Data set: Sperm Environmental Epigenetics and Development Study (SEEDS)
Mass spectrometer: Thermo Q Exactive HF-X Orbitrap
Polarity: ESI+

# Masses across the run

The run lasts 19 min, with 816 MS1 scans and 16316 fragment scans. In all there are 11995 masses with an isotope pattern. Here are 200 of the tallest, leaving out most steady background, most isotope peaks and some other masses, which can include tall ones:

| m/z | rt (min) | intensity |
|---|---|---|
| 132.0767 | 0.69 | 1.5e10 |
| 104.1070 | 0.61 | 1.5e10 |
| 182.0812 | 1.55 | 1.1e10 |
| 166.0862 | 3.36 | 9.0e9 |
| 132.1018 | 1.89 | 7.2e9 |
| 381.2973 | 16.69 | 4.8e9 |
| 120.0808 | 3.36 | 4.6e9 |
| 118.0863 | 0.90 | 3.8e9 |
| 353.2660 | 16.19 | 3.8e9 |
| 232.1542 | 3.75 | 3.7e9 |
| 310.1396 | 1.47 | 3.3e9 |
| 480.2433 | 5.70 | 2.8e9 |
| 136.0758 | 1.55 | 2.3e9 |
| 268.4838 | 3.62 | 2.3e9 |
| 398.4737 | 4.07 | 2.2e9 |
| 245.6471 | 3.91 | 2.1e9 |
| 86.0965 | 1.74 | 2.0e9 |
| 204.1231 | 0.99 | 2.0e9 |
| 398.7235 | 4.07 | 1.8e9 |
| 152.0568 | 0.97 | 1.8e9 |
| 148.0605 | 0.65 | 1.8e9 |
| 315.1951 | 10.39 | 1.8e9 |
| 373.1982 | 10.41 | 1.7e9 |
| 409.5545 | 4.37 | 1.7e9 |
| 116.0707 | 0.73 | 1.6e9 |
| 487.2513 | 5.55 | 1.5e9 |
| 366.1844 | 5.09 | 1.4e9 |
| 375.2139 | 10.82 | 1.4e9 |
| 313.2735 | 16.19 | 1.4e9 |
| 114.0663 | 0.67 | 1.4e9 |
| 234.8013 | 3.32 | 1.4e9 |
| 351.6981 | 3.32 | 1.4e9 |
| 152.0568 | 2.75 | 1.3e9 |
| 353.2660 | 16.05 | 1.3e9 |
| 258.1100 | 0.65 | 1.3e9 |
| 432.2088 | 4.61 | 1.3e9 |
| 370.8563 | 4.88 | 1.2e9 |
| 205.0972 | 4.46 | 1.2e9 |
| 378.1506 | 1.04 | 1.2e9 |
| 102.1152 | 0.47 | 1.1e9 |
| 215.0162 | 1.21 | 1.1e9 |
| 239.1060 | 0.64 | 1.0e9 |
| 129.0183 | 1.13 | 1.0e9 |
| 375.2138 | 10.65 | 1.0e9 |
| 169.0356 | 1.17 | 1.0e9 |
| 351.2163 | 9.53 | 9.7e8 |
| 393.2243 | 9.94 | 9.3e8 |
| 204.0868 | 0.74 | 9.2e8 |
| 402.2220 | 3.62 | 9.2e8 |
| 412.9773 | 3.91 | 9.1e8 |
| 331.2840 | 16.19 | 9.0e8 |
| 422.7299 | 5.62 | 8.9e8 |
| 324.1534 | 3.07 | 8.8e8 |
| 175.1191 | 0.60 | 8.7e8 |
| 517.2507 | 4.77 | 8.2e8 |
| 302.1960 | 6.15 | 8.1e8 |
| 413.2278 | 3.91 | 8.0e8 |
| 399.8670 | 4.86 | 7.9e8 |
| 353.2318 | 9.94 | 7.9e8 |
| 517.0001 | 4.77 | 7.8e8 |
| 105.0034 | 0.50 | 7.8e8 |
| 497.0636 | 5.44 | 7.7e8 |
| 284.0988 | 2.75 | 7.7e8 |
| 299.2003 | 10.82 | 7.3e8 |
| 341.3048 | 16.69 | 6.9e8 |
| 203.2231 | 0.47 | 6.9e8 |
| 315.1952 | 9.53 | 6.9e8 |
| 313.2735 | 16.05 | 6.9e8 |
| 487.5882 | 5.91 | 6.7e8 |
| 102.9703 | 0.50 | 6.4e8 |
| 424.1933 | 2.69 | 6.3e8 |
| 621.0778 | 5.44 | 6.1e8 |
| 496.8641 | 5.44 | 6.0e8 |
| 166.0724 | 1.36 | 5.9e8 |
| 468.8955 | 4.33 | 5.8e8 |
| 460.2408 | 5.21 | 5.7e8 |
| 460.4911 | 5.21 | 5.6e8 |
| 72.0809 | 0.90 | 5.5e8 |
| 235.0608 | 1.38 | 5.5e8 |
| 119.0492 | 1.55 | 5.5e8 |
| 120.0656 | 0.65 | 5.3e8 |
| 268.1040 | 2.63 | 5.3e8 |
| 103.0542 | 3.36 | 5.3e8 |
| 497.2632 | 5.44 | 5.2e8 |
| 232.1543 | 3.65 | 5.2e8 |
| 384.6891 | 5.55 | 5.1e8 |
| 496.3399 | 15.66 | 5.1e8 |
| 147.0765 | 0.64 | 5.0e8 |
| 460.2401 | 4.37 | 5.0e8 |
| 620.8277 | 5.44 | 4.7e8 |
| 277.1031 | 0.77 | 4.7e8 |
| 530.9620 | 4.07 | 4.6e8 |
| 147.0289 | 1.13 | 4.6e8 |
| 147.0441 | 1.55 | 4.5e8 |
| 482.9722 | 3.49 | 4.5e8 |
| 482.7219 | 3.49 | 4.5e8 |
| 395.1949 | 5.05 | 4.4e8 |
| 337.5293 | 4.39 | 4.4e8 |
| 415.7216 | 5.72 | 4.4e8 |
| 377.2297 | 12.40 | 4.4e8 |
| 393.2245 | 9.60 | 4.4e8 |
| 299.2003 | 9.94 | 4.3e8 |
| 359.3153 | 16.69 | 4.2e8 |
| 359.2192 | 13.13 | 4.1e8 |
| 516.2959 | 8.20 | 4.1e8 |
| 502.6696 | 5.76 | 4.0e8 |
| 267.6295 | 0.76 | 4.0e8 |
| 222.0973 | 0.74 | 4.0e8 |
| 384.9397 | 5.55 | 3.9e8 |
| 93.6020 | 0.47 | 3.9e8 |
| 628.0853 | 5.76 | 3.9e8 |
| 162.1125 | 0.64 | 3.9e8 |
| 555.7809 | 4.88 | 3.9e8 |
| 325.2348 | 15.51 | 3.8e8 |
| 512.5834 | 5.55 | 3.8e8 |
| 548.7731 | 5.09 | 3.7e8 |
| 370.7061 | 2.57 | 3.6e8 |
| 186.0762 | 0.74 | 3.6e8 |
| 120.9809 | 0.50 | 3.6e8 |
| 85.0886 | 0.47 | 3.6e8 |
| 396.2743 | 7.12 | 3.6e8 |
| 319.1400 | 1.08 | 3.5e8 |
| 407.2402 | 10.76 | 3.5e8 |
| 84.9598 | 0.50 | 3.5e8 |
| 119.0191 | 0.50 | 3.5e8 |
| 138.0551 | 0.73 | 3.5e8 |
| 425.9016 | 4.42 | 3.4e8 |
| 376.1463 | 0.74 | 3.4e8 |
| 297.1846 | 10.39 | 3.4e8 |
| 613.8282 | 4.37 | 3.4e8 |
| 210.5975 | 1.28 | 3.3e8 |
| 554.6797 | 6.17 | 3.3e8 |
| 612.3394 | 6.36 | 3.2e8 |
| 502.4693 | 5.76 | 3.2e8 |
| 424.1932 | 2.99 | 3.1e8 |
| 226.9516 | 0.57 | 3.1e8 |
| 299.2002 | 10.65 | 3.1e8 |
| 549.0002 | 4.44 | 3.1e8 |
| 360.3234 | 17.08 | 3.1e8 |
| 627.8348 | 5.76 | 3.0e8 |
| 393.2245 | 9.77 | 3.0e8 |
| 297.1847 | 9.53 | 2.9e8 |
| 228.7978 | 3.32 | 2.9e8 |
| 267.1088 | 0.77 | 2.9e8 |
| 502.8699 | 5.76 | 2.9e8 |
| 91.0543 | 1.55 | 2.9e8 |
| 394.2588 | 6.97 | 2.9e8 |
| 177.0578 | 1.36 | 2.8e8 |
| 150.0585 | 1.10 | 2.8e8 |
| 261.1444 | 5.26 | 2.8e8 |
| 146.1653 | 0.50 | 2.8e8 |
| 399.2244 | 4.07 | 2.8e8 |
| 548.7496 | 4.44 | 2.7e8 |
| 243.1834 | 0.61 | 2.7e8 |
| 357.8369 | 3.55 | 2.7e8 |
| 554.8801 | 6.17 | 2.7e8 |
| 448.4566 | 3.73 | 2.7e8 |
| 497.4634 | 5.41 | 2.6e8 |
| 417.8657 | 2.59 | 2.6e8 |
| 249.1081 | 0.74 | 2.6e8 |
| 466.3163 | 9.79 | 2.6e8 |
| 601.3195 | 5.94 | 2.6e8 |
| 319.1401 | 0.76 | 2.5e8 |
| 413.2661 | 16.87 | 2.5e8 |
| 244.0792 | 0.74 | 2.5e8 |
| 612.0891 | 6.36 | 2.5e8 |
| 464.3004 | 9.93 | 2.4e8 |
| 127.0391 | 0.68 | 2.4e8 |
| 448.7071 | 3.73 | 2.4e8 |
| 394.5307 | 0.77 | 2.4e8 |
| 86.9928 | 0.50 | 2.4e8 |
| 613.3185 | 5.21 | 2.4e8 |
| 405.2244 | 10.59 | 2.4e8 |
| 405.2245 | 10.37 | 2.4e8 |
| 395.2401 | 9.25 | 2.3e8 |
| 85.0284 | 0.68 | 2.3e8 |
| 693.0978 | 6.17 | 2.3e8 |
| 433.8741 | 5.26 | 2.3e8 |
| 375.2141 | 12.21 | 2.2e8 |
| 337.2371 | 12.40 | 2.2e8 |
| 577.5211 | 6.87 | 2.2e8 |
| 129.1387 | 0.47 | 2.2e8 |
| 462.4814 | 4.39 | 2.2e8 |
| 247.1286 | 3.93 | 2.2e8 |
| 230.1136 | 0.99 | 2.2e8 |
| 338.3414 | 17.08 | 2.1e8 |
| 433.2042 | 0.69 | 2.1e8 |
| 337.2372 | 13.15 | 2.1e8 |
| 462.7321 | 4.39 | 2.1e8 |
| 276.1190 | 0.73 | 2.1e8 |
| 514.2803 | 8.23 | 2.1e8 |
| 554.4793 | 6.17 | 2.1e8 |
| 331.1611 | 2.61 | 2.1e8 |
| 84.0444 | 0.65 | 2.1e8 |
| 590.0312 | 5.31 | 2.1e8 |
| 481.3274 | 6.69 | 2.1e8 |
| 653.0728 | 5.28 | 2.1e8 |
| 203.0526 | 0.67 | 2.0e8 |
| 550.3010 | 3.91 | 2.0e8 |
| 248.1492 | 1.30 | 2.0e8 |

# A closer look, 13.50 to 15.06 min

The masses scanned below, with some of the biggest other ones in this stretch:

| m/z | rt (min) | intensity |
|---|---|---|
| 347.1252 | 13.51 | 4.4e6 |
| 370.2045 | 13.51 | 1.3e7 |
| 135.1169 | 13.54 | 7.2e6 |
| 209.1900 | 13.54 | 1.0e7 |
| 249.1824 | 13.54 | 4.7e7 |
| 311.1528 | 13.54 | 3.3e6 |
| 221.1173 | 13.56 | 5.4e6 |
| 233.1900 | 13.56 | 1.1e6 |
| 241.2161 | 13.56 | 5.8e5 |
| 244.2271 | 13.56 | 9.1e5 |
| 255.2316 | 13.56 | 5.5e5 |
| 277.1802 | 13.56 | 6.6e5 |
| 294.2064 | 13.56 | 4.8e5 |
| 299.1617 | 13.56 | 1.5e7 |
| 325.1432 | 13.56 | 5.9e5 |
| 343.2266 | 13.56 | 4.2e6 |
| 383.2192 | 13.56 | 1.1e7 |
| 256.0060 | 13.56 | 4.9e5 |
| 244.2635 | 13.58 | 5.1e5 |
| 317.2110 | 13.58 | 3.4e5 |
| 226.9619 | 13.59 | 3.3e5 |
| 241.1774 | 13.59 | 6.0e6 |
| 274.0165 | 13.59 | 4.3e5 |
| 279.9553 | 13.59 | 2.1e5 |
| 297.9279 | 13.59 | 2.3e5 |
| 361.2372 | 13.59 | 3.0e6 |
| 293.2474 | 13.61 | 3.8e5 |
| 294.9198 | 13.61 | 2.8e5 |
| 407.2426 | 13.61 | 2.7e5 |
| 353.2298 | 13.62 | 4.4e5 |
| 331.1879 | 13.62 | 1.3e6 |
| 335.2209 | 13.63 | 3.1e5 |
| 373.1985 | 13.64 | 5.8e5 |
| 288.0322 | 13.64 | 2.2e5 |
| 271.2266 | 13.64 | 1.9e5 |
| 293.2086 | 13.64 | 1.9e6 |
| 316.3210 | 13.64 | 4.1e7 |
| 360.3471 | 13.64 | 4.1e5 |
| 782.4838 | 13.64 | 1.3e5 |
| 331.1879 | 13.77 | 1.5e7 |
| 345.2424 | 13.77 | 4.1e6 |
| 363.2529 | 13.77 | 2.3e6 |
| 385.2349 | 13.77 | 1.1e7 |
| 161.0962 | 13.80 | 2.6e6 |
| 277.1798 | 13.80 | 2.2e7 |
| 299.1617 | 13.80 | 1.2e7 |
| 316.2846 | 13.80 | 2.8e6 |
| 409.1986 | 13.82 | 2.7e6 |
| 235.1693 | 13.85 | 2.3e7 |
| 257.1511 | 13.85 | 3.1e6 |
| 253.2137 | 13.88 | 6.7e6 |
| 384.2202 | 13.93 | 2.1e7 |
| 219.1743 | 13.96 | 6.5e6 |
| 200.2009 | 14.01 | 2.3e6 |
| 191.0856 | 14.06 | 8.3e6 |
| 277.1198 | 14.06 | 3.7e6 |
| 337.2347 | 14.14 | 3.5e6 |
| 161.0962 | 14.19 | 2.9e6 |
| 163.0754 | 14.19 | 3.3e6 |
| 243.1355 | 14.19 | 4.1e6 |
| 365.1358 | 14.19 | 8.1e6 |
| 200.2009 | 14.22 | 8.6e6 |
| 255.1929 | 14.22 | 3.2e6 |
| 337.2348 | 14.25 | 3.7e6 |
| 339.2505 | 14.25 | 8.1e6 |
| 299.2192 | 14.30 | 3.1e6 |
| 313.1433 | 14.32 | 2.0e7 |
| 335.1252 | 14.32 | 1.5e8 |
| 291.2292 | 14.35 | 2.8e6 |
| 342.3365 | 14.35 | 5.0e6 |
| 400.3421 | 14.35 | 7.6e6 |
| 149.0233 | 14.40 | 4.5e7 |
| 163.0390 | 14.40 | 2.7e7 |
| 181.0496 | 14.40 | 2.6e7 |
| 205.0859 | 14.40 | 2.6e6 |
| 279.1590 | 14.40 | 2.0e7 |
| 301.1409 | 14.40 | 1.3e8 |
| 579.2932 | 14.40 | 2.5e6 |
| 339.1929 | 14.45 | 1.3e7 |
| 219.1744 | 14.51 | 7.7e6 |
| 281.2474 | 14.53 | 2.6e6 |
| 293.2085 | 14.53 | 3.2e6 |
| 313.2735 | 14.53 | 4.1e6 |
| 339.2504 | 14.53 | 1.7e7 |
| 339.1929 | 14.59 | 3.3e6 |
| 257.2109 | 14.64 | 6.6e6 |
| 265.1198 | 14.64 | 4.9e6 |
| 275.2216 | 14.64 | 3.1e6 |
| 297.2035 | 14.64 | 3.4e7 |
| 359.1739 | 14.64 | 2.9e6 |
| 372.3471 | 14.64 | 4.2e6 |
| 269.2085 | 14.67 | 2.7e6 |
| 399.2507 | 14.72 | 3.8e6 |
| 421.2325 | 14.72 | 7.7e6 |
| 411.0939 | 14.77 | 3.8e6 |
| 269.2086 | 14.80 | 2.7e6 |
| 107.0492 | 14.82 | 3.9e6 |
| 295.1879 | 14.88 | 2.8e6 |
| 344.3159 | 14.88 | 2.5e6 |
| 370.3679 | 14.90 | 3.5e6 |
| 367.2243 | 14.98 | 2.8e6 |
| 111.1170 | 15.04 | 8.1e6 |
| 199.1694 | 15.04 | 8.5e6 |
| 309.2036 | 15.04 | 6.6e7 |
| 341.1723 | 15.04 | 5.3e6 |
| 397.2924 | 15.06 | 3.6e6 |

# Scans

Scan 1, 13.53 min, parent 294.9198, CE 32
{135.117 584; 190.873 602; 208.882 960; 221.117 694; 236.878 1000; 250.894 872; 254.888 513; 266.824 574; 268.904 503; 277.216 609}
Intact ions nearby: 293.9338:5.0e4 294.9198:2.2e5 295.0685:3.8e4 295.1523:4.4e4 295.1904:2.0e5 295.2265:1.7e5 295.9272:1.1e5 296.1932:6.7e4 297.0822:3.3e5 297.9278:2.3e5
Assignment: Reads as inorganic or metal-containing ion. Estimated probability 0.80. The spectrum may be mixed.

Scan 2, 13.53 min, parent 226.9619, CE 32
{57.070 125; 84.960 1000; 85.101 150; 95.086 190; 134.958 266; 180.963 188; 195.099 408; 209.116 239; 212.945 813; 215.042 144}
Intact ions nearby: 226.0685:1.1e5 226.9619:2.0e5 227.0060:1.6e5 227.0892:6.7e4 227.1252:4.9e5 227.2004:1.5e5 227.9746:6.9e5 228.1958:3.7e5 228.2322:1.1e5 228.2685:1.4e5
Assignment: Unknown. The spectrum may be mixed.

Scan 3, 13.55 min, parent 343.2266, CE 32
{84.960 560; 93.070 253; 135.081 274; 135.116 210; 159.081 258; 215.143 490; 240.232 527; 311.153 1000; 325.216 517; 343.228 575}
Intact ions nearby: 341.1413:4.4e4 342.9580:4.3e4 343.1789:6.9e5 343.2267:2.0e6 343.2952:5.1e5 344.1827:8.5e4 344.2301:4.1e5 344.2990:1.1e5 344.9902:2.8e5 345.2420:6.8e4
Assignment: Ion formula probably C22H31O3+. Estimated probability 0.78.
Assigned peaks:
  343.228 = precursor
  325.216 = C22H29O2+ (H2O lost)
  215.143 = C15H19O+
  159.081 = C11H11O+
  135.116 = C10H15+
  135.081 = C9H11O+
  93.070 = C7H9+

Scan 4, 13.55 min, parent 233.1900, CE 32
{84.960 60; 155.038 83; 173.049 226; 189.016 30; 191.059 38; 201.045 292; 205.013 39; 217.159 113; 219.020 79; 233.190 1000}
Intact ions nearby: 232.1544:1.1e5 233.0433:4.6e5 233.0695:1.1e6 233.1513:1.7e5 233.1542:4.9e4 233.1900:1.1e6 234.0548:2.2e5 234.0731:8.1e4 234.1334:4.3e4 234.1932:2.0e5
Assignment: Ion formula probably C16H25O+. The call may need more than this one scan. The spectrum may be mixed.

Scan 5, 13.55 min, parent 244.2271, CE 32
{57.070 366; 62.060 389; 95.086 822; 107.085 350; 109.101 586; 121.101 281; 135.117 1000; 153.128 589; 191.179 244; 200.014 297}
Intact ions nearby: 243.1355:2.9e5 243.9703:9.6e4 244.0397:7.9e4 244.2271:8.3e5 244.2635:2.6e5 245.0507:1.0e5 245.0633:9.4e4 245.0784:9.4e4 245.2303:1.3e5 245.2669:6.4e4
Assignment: Ion formula probably C14H30NO2+.

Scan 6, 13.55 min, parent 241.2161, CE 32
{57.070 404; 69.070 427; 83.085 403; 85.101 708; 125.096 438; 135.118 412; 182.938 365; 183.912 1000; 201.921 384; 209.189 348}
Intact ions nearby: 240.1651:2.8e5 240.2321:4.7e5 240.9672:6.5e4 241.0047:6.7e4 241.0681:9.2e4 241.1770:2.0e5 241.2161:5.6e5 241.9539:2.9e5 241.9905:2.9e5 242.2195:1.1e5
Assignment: Ion C15H29O2+, likely [M+H]+ of C15H28O2; structure open. Estimated probability 0.93. The spectrum may be mixed.
Assigned peaks:
  125.096 = C8H13O+
  85.101 = C6H13+
  83.085 = C6H11+
  69.070 = C5H9+
  57.070 = C4H9+

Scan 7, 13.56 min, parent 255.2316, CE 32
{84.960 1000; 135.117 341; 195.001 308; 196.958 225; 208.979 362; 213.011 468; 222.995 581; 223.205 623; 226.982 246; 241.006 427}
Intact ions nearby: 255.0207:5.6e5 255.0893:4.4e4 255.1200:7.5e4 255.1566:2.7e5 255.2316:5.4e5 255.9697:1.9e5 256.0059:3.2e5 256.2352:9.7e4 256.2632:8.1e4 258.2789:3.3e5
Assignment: Composition C16H31O2+; not identified further. A better scan would help confirm this. Some main peaks are unassigned, so the spectrum may be mixed. The spectrum may be mixed.

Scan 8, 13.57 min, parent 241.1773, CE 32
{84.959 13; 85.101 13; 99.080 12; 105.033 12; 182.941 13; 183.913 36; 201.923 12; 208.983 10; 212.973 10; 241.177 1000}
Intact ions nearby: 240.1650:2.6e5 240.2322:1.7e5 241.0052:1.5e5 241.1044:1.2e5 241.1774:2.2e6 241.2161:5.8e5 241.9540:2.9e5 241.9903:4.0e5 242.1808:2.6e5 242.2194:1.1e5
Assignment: Small ions: 85.101 C6H13+.

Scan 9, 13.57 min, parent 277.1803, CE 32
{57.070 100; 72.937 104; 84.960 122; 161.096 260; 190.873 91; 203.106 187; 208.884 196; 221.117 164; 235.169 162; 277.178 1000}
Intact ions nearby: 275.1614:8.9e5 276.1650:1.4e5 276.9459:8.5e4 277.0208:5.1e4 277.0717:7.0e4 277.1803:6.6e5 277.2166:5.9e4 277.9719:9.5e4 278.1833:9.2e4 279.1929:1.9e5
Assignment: Neutral losses: C2H2O to 235.169. Small ions: 57.070 C4H9+.

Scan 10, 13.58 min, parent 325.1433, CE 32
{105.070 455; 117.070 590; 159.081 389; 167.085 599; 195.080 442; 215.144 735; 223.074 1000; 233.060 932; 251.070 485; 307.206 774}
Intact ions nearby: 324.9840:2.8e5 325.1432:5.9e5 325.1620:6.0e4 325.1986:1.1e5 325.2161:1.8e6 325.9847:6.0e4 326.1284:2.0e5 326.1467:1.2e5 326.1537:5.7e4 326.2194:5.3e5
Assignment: Ion C20H21O4+, likely [M+H]+ of C20H20O4; structure open. Estimated probability 0.72. The spectrum may be mixed.
Assigned peaks:
  251.070 = C16H11O3+ (C4H10O lost)
  195.080 = C14H11O+
  167.085 = C13H11+
  159.081 = C11H11O+
  117.070 = C9H9+
  105.070 = C8H9+

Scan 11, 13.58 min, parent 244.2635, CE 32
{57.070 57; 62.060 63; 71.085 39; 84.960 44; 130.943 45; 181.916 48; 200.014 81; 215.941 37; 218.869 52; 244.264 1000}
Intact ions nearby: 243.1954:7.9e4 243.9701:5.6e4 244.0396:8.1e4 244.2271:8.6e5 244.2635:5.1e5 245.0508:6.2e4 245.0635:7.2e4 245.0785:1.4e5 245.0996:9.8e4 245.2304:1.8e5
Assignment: Ion C15H34NO+, likely [M+H]+ of C15H33NO; structure open. The spectrum may be mixed.

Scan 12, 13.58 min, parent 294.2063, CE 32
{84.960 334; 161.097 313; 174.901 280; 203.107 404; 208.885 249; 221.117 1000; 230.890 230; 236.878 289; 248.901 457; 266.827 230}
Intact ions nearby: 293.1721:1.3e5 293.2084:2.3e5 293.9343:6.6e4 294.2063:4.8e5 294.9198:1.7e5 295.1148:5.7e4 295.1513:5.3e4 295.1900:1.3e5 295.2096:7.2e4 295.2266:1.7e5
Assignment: Ion C17H28NO3+, likely [M+NH4]+ of C17H24O3; structure open. Some main peaks are unassigned, so the spectrum may be mixed.

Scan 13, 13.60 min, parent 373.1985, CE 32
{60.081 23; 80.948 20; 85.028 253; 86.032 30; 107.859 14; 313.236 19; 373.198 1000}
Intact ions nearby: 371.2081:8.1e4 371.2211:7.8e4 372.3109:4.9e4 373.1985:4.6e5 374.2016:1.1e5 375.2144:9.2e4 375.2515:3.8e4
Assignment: Small ions: 85.028 C4H5O2+, 60.081 C3H10N+. Often a marker: 85.028 (the acylcarnitine marker); isomers are possible.

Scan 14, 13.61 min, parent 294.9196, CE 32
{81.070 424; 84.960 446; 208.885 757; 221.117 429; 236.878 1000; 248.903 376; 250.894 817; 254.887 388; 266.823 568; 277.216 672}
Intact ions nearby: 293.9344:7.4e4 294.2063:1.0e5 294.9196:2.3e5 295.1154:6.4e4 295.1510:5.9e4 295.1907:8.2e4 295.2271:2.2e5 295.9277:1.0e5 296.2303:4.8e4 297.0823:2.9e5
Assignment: Reads as inorganic or metal-containing ion. A better scan would help confirm this. Estimated probability 0.78. The spectrum may be mixed.

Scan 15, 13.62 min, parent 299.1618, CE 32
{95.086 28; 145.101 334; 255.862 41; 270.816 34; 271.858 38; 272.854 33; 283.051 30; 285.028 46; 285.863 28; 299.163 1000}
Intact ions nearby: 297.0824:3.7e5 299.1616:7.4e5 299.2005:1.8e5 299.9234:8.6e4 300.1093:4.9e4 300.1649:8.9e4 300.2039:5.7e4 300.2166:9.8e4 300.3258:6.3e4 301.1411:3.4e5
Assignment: Appears at about the same time as scan 12, and together they fit one molecule, C17H24O3, as [M+NH4]+ there and [M+Na]+ here. From this scan alone: Ion formula probably C19H23O3+. Estimated probability 0.69.
Assigned peaks:
  299.163 = precursor
  145.101 = C11H13+
  95.086 = C7H11+

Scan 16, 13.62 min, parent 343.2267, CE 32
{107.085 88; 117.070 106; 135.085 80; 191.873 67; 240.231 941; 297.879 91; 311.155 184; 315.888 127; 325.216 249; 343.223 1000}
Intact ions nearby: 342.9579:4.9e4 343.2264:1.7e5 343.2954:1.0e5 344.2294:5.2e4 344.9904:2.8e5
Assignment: Neutral losses: H2O to 325.216. Small ions: 117.070 C9H9+.

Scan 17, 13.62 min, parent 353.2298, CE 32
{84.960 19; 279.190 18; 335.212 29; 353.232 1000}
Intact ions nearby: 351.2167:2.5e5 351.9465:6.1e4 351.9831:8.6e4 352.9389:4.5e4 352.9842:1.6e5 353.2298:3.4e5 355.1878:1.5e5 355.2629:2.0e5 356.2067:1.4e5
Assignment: Ion formula probably C18H34NaO5+. This ion alone may not settle the call.

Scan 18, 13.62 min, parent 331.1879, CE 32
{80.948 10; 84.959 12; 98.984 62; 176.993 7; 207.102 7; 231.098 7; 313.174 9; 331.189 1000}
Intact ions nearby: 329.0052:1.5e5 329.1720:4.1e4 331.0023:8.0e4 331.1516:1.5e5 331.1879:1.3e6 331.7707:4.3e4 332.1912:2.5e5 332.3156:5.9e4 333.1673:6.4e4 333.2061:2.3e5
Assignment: Ion formula probably C18H28NaO4+. A better scan would help confirm this. Estimated probability 0.90.
Assigned peaks:
  331.189 = precursor
  207.102 = C12H15O3+

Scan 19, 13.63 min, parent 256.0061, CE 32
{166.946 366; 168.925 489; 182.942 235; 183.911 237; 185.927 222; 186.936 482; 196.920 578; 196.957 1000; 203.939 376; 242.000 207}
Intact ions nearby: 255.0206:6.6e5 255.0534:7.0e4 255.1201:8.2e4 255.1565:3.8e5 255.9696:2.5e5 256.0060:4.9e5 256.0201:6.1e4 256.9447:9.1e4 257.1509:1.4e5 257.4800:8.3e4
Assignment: Reads as inorganic or metal-containing ion. Estimated probability 0.80.

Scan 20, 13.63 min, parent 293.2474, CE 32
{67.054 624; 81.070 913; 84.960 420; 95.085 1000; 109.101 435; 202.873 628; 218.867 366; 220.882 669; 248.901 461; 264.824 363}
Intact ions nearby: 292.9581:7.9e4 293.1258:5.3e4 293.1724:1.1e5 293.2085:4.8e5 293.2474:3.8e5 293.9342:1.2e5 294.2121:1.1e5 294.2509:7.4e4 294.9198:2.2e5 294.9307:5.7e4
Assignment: A weak lead: FA 19:3, C19H32O2, [M+H]+. The spectrum may be mixed.

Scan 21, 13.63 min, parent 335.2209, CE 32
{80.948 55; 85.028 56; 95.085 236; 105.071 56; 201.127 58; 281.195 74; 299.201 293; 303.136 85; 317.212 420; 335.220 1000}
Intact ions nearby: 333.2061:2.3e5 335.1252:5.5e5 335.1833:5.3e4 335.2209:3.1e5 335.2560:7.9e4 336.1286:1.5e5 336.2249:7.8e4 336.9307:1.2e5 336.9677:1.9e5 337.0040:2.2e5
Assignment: Composition C20H31O4+; not identified further. Estimated probability 0.98.
Assigned peaks:
  335.220 = precursor
  317.212 = C20H29O3+ (H2O lost)
  299.201 = C20H27O2+ (2 H2O lost)
  201.127 = C14H17O+
  95.085 = C7H11+
  85.028 = C4H5O2+

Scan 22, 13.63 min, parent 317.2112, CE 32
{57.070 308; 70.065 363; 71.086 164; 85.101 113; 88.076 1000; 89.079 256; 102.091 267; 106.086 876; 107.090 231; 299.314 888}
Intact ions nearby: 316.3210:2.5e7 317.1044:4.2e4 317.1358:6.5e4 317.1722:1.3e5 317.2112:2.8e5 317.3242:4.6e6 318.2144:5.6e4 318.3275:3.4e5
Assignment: Small ions: 106.086 C4H12NO2+, 102.091 C5H12NO+, 88.076 C4H10NO+, 85.101 C6H13+, 71.086 C5H11+, 70.065 C4H8N+, 57.070 C4H9+. Often a marker: 70.065 (proline immonium); isomers are possible. The spectrum may be mixed.

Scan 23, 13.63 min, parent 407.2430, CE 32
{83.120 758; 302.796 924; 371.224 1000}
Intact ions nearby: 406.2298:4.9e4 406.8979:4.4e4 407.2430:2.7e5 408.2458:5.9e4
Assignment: Composition C23H35O6+; not identified further. A better scan would help confirm this.

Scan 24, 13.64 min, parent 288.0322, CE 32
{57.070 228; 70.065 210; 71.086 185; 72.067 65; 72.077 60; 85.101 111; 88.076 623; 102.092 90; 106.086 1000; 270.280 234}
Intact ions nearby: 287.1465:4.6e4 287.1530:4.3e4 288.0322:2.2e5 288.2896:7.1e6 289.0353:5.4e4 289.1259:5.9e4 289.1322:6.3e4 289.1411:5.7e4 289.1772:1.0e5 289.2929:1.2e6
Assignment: Small ions: 85.101 C6H13+, 71.086 C5H11+, 70.065 C4H8N+, 57.070 C4H9+. Often a marker: 70.065 (proline immonium); isomers are possible. The spectrum may be mixed.

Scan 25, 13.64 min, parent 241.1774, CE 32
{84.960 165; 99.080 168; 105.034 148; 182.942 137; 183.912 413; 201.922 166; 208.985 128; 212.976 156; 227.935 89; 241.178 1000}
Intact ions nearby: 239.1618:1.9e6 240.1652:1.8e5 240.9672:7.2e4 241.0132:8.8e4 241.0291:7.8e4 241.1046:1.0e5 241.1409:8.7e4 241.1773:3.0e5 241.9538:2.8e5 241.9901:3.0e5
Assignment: No annotation. The spectrum may be mixed.

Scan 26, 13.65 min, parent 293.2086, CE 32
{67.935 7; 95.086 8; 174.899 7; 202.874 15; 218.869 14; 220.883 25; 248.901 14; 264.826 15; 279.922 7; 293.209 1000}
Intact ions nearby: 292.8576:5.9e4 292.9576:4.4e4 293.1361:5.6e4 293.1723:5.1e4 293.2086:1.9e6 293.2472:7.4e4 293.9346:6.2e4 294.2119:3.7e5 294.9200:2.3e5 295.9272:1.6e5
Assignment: Reads as inorganic or metal-containing ion. A better scan would help confirm this. Estimated probability 0.78.

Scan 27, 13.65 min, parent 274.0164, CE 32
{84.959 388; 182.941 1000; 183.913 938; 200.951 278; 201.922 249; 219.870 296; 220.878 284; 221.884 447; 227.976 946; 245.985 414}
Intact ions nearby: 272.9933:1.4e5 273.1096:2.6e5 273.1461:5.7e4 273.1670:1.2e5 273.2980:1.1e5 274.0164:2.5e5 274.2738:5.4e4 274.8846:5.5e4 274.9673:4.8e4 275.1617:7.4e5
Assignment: Reads as inorganic or metal-containing ion. Estimated probability 0.80.

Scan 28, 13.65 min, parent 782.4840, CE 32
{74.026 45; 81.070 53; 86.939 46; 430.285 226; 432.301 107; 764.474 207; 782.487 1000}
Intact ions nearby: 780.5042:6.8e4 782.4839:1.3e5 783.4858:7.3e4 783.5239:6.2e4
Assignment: Neutral losses: H2O to 764.474. Small ions: 81.070 C6H9+.

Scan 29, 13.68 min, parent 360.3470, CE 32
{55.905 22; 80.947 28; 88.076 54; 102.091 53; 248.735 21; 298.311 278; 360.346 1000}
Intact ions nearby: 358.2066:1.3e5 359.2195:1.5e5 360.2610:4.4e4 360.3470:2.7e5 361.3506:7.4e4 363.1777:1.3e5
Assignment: Ion C21H46NO3+, likely [M+H]+ of C21H45NO3; structure open. Estimated probability 0.85.
Ranked candidates for C21H45NO3 [M+H]+:
  CCCCCCCCCCCCCCCN(CCO)CCOCCO (in silico) (21%)
  not listed (79%)
Assigned peaks:
  360.346 = precursor
  298.311 = C19H40NO+ (C2H6O2 lost)
  102.091 = C5H12NO+
  88.076 = C4H10NO+

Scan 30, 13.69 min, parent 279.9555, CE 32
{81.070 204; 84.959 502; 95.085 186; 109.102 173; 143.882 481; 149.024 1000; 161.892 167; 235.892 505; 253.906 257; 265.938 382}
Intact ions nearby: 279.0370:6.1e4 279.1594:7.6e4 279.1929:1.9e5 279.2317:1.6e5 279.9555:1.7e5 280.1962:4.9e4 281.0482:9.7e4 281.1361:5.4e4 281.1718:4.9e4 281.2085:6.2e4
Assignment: Reads as inorganic or metal-containing ion. Estimated probability 0.80. The spectrum may be mixed.

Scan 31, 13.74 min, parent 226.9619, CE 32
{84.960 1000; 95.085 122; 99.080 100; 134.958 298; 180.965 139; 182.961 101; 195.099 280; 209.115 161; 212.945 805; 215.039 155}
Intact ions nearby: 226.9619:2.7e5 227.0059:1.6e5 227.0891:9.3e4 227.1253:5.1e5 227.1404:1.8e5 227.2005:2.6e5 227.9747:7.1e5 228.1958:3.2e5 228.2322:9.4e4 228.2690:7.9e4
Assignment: Not annotated. The spectrum may be mixed.

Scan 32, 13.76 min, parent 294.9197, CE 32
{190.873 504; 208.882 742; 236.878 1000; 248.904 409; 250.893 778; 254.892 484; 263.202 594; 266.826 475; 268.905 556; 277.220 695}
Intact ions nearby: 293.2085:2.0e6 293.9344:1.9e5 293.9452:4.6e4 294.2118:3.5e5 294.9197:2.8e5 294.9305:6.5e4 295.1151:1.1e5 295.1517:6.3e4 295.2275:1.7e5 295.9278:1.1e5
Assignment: Reads as inorganic or metal-containing ion. A better scan would help confirm this. Estimated probability 0.78. The spectrum may be mixed.

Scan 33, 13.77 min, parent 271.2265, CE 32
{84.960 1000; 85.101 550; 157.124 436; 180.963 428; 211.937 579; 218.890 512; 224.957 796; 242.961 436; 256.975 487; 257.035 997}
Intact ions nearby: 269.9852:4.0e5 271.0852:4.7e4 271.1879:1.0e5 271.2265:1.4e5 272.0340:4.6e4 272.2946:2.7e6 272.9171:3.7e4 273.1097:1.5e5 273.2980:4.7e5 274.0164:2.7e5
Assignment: Ion formula probably C16H31O3+. This ion alone may not settle the call. Some main peaks are unassigned, so the spectrum may be mixed. The spectrum may be mixed.

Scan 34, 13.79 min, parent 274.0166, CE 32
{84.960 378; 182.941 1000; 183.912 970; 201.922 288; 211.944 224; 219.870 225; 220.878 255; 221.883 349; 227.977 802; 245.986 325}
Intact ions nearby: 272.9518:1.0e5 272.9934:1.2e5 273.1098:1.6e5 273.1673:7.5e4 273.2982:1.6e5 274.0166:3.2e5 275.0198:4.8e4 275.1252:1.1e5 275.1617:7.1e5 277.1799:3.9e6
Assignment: Reads as inorganic or metal-containing ion. Estimated probability 0.80.

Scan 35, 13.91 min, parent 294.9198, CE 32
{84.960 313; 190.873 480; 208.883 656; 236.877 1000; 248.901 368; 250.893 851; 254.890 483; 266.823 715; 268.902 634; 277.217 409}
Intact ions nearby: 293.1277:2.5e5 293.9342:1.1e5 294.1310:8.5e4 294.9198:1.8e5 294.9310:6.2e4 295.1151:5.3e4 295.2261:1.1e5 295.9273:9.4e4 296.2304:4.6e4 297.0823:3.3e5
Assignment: Reads as inorganic or metal-containing ion. Estimated probability 0.80. The spectrum may be mixed.

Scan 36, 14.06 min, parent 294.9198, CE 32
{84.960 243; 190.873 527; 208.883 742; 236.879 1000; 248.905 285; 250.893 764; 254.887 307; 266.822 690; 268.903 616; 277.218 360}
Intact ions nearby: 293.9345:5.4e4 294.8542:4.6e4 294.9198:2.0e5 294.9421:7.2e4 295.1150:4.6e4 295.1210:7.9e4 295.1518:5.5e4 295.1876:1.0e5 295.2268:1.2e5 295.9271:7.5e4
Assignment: Reads as inorganic or metal-containing ion. Estimated probability 0.80. The spectrum may be mixed.

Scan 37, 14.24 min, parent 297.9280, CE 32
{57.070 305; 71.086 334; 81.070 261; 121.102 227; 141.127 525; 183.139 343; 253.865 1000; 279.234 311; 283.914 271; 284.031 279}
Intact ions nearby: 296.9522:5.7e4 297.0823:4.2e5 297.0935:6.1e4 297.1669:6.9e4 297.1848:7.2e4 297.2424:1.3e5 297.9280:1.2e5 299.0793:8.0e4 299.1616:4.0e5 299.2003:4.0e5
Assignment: Small ions: 81.070 C6H9+, 71.086 C5H11+, 57.070 C4H9+. The spectrum may be mixed.

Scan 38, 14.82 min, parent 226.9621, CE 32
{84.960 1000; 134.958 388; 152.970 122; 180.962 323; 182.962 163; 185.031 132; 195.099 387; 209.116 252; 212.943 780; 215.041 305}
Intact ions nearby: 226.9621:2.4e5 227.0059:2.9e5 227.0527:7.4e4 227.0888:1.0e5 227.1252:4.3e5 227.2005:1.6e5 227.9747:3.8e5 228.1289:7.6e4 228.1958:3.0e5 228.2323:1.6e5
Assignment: Not annotated. The spectrum may be mixed.

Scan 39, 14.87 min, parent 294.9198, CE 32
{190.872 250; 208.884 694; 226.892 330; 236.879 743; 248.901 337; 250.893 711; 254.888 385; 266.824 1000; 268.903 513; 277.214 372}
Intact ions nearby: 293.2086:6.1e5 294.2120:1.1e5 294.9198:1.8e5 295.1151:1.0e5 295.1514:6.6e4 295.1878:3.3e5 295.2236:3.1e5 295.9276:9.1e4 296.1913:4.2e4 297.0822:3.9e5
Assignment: Reads as inorganic or metal-containing ion. Estimated probability 0.80. The spectrum may be mixed.

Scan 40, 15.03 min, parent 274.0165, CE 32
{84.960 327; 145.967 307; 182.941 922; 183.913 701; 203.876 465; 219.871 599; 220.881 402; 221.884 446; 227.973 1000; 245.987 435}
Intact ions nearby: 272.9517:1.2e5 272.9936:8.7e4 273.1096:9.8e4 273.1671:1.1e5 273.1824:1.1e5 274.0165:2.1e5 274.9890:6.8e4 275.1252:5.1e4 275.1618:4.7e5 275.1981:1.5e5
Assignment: Reads as inorganic or metal-containing ion. Estimated probability 0.80.

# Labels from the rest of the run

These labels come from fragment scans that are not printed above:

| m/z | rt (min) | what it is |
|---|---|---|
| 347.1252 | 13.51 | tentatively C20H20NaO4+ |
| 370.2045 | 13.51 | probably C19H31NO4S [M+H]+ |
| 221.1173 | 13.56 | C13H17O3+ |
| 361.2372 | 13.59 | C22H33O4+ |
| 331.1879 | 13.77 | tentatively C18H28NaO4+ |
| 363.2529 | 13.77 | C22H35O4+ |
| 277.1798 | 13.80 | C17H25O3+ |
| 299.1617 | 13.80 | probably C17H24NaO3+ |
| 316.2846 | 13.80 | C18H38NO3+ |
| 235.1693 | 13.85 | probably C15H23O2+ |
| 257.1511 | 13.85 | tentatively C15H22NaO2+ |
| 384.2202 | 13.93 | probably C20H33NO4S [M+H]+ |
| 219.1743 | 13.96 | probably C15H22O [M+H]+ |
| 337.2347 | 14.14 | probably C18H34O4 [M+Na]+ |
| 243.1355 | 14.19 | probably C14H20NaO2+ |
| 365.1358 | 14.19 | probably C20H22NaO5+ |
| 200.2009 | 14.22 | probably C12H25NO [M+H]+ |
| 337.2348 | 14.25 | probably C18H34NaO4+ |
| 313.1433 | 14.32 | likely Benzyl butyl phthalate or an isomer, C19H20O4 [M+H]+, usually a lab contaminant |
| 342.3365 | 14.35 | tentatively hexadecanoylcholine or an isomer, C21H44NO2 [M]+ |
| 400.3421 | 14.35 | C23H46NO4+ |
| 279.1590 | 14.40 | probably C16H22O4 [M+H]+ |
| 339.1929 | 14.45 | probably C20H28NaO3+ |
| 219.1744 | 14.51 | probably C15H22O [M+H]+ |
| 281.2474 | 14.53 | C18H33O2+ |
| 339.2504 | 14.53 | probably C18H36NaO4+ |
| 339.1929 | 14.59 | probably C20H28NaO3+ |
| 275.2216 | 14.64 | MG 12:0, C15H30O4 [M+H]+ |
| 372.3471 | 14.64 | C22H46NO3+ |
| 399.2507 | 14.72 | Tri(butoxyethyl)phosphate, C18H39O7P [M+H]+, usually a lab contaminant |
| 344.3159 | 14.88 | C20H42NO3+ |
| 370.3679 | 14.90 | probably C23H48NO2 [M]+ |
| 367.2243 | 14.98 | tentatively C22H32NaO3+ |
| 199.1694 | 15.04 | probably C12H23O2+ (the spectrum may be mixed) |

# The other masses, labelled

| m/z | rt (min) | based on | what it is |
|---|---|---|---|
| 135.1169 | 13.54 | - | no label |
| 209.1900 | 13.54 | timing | probably [M+H-H2O]+ of the molecule that gives 244.2271 (tentatively C14H26O2) |
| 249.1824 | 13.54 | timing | probably [M+Na]+ of the molecule that gives 244.2271 (tentatively C14H26O2) |
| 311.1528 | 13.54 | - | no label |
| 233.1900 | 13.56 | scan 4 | tentatively C16H25O+ (the spectrum may be mixed) |
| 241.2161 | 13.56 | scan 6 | probably C15H28O2 [M+H]+ (the spectrum may be mixed) |
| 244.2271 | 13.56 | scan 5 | tentatively C14H30NO2+, which with 249.1824 and 209.1900 fits [M+NH4]+ of C14H26O2 |
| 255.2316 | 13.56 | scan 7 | probably C16H31O2+ (the spectrum may be mixed) |
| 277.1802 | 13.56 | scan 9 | no label |
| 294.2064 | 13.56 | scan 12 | probably C17H24O3 [M+NH4]+ (the spectrum may be mixed) |
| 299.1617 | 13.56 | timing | probably [M+Na]+ of the molecule that gives 294.2064 (C17H24O3) |
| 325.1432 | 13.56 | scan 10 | probably C20H20O4 [M+H]+ (the spectrum may be mixed) |
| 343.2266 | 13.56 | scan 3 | tentatively C22H31O3+ |
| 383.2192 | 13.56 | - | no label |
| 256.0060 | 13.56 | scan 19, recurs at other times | probably an inorganic or metal-containing ion (perhaps background, or a peak's tail) |
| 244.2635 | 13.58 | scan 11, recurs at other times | probably C15H33NO [M+H]+ (the spectrum may be mixed) (perhaps background, or a peak's tail) |
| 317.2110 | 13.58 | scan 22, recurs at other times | no label (perhaps background, or a peak's tail) |
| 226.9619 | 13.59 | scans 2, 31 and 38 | no label |
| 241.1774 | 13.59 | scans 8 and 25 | no label |
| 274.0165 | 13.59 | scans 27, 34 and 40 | probably an inorganic or metal-containing ion |
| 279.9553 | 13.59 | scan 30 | probably an inorganic or metal-containing ion |
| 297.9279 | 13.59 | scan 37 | no label |
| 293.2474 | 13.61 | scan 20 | tentatively FA 19:3, C19H32O2 [M+H]+ (the spectrum may be mixed) |
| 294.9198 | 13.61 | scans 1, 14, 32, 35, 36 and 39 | probably an inorganic or metal-containing ion |
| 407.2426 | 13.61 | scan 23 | probably C23H35O6+ |
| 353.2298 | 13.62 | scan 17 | tentatively C18H34NaO5+ |
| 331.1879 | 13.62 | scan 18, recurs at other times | tentatively C18H28NaO4+ (perhaps background, or a peak's tail) |
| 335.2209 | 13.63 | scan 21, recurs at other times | C20H31O4+ (perhaps background, or a peak's tail) |
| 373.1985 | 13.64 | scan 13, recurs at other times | no label (perhaps background, or a peak's tail) |
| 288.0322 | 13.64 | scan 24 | no label |
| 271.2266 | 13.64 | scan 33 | tentatively C16H31O3+ (the spectrum may be mixed) |
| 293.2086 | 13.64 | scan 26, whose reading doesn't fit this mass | no label |
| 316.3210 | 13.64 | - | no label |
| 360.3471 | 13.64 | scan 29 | probably C21H45NO3 [M+H]+ |
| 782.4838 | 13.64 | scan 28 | no label |
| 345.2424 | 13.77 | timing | probably [M+H-H2O]+ of the molecule that gives 363.2529 (C22H34O4) |
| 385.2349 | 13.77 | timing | probably [M+Na]+ of the molecule that gives 363.2529 (C22H34O4) |
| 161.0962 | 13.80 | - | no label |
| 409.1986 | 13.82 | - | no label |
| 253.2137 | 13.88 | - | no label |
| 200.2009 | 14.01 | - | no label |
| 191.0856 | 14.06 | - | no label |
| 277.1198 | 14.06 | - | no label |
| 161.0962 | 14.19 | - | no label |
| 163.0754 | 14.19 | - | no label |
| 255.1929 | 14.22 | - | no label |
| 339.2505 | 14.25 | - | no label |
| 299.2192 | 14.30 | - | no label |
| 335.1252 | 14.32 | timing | probably [M+Na]+ of the molecule that gives 313.1433 (likely Benzyl butyl phthalate or an isomer), usually a lab contaminant |
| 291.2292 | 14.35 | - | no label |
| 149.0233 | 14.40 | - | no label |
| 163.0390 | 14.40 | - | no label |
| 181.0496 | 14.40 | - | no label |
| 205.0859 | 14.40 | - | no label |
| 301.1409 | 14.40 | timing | probably [M+Na]+ of the molecule that gives 279.1590 (C16H22O4) |
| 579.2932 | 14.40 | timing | probably [2M+Na]+ of the molecule that gives 279.1590 (C16H22O4) |
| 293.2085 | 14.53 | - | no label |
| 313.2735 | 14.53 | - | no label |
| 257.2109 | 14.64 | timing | probably [M+H-H2O]+ of the molecule that gives 275.2216 (MG 12:0) |
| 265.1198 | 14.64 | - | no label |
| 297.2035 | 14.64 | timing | probably [M+Na]+ of the molecule that gives 275.2216 (MG 12:0) |
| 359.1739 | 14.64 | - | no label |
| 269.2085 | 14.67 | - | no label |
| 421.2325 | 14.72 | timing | probably [M+Na]+ of the molecule that gives 399.2507 (Tri(butoxyethyl)phosphate), usually a lab contaminant |
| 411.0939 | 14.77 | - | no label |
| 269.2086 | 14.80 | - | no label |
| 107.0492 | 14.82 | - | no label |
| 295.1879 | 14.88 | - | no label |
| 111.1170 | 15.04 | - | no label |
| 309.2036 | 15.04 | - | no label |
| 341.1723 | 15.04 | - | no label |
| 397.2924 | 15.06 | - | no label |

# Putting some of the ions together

- At 13.56 min, 2 masses probably come from one molecule, C17H24O3: 294.2064 [M+NH4]+ and 299.1617 [M+Na]+.
- At 13.56 min, 3 masses probably come from one molecule, C14H26O2: 244.2271 [M+NH4]+, 249.1824 [M+Na]+ and 209.1900 [M+H-H2O]+.
- At 13.77 min, 3 masses probably come from one molecule, C22H34O4: 363.2529 [M+H]+, 385.2349 [M+Na]+ and 345.2424 [M+H-H2O]+.
- At 14.32 min, 2 masses probably come from one molecule, likely Benzyl butyl phthalate or an isomer (C19H20O4), usually a lab contaminant: 313.1433 [M+H]+ and 335.1252 [M+Na]+.
- At 14.40 min, 3 masses probably come from one molecule, C16H22O4: 279.1590 [M+H]+, 301.1409 [M+Na]+ and 579.2932 [2M+Na]+.
- At 14.64 min, 3 masses probably come from one molecule, MG 12:0 (C15H30O4): 275.2216 [M+H]+, 297.2035 [M+Na]+ and 257.2109 [M+H-H2O]+.
- At 14.72 min, 2 masses probably come from one molecule, Tri(butoxyethyl)phosphate (C18H39O7P), usually a lab contaminant: 399.2507 [M+H]+ and 421.2325 [M+Na]+.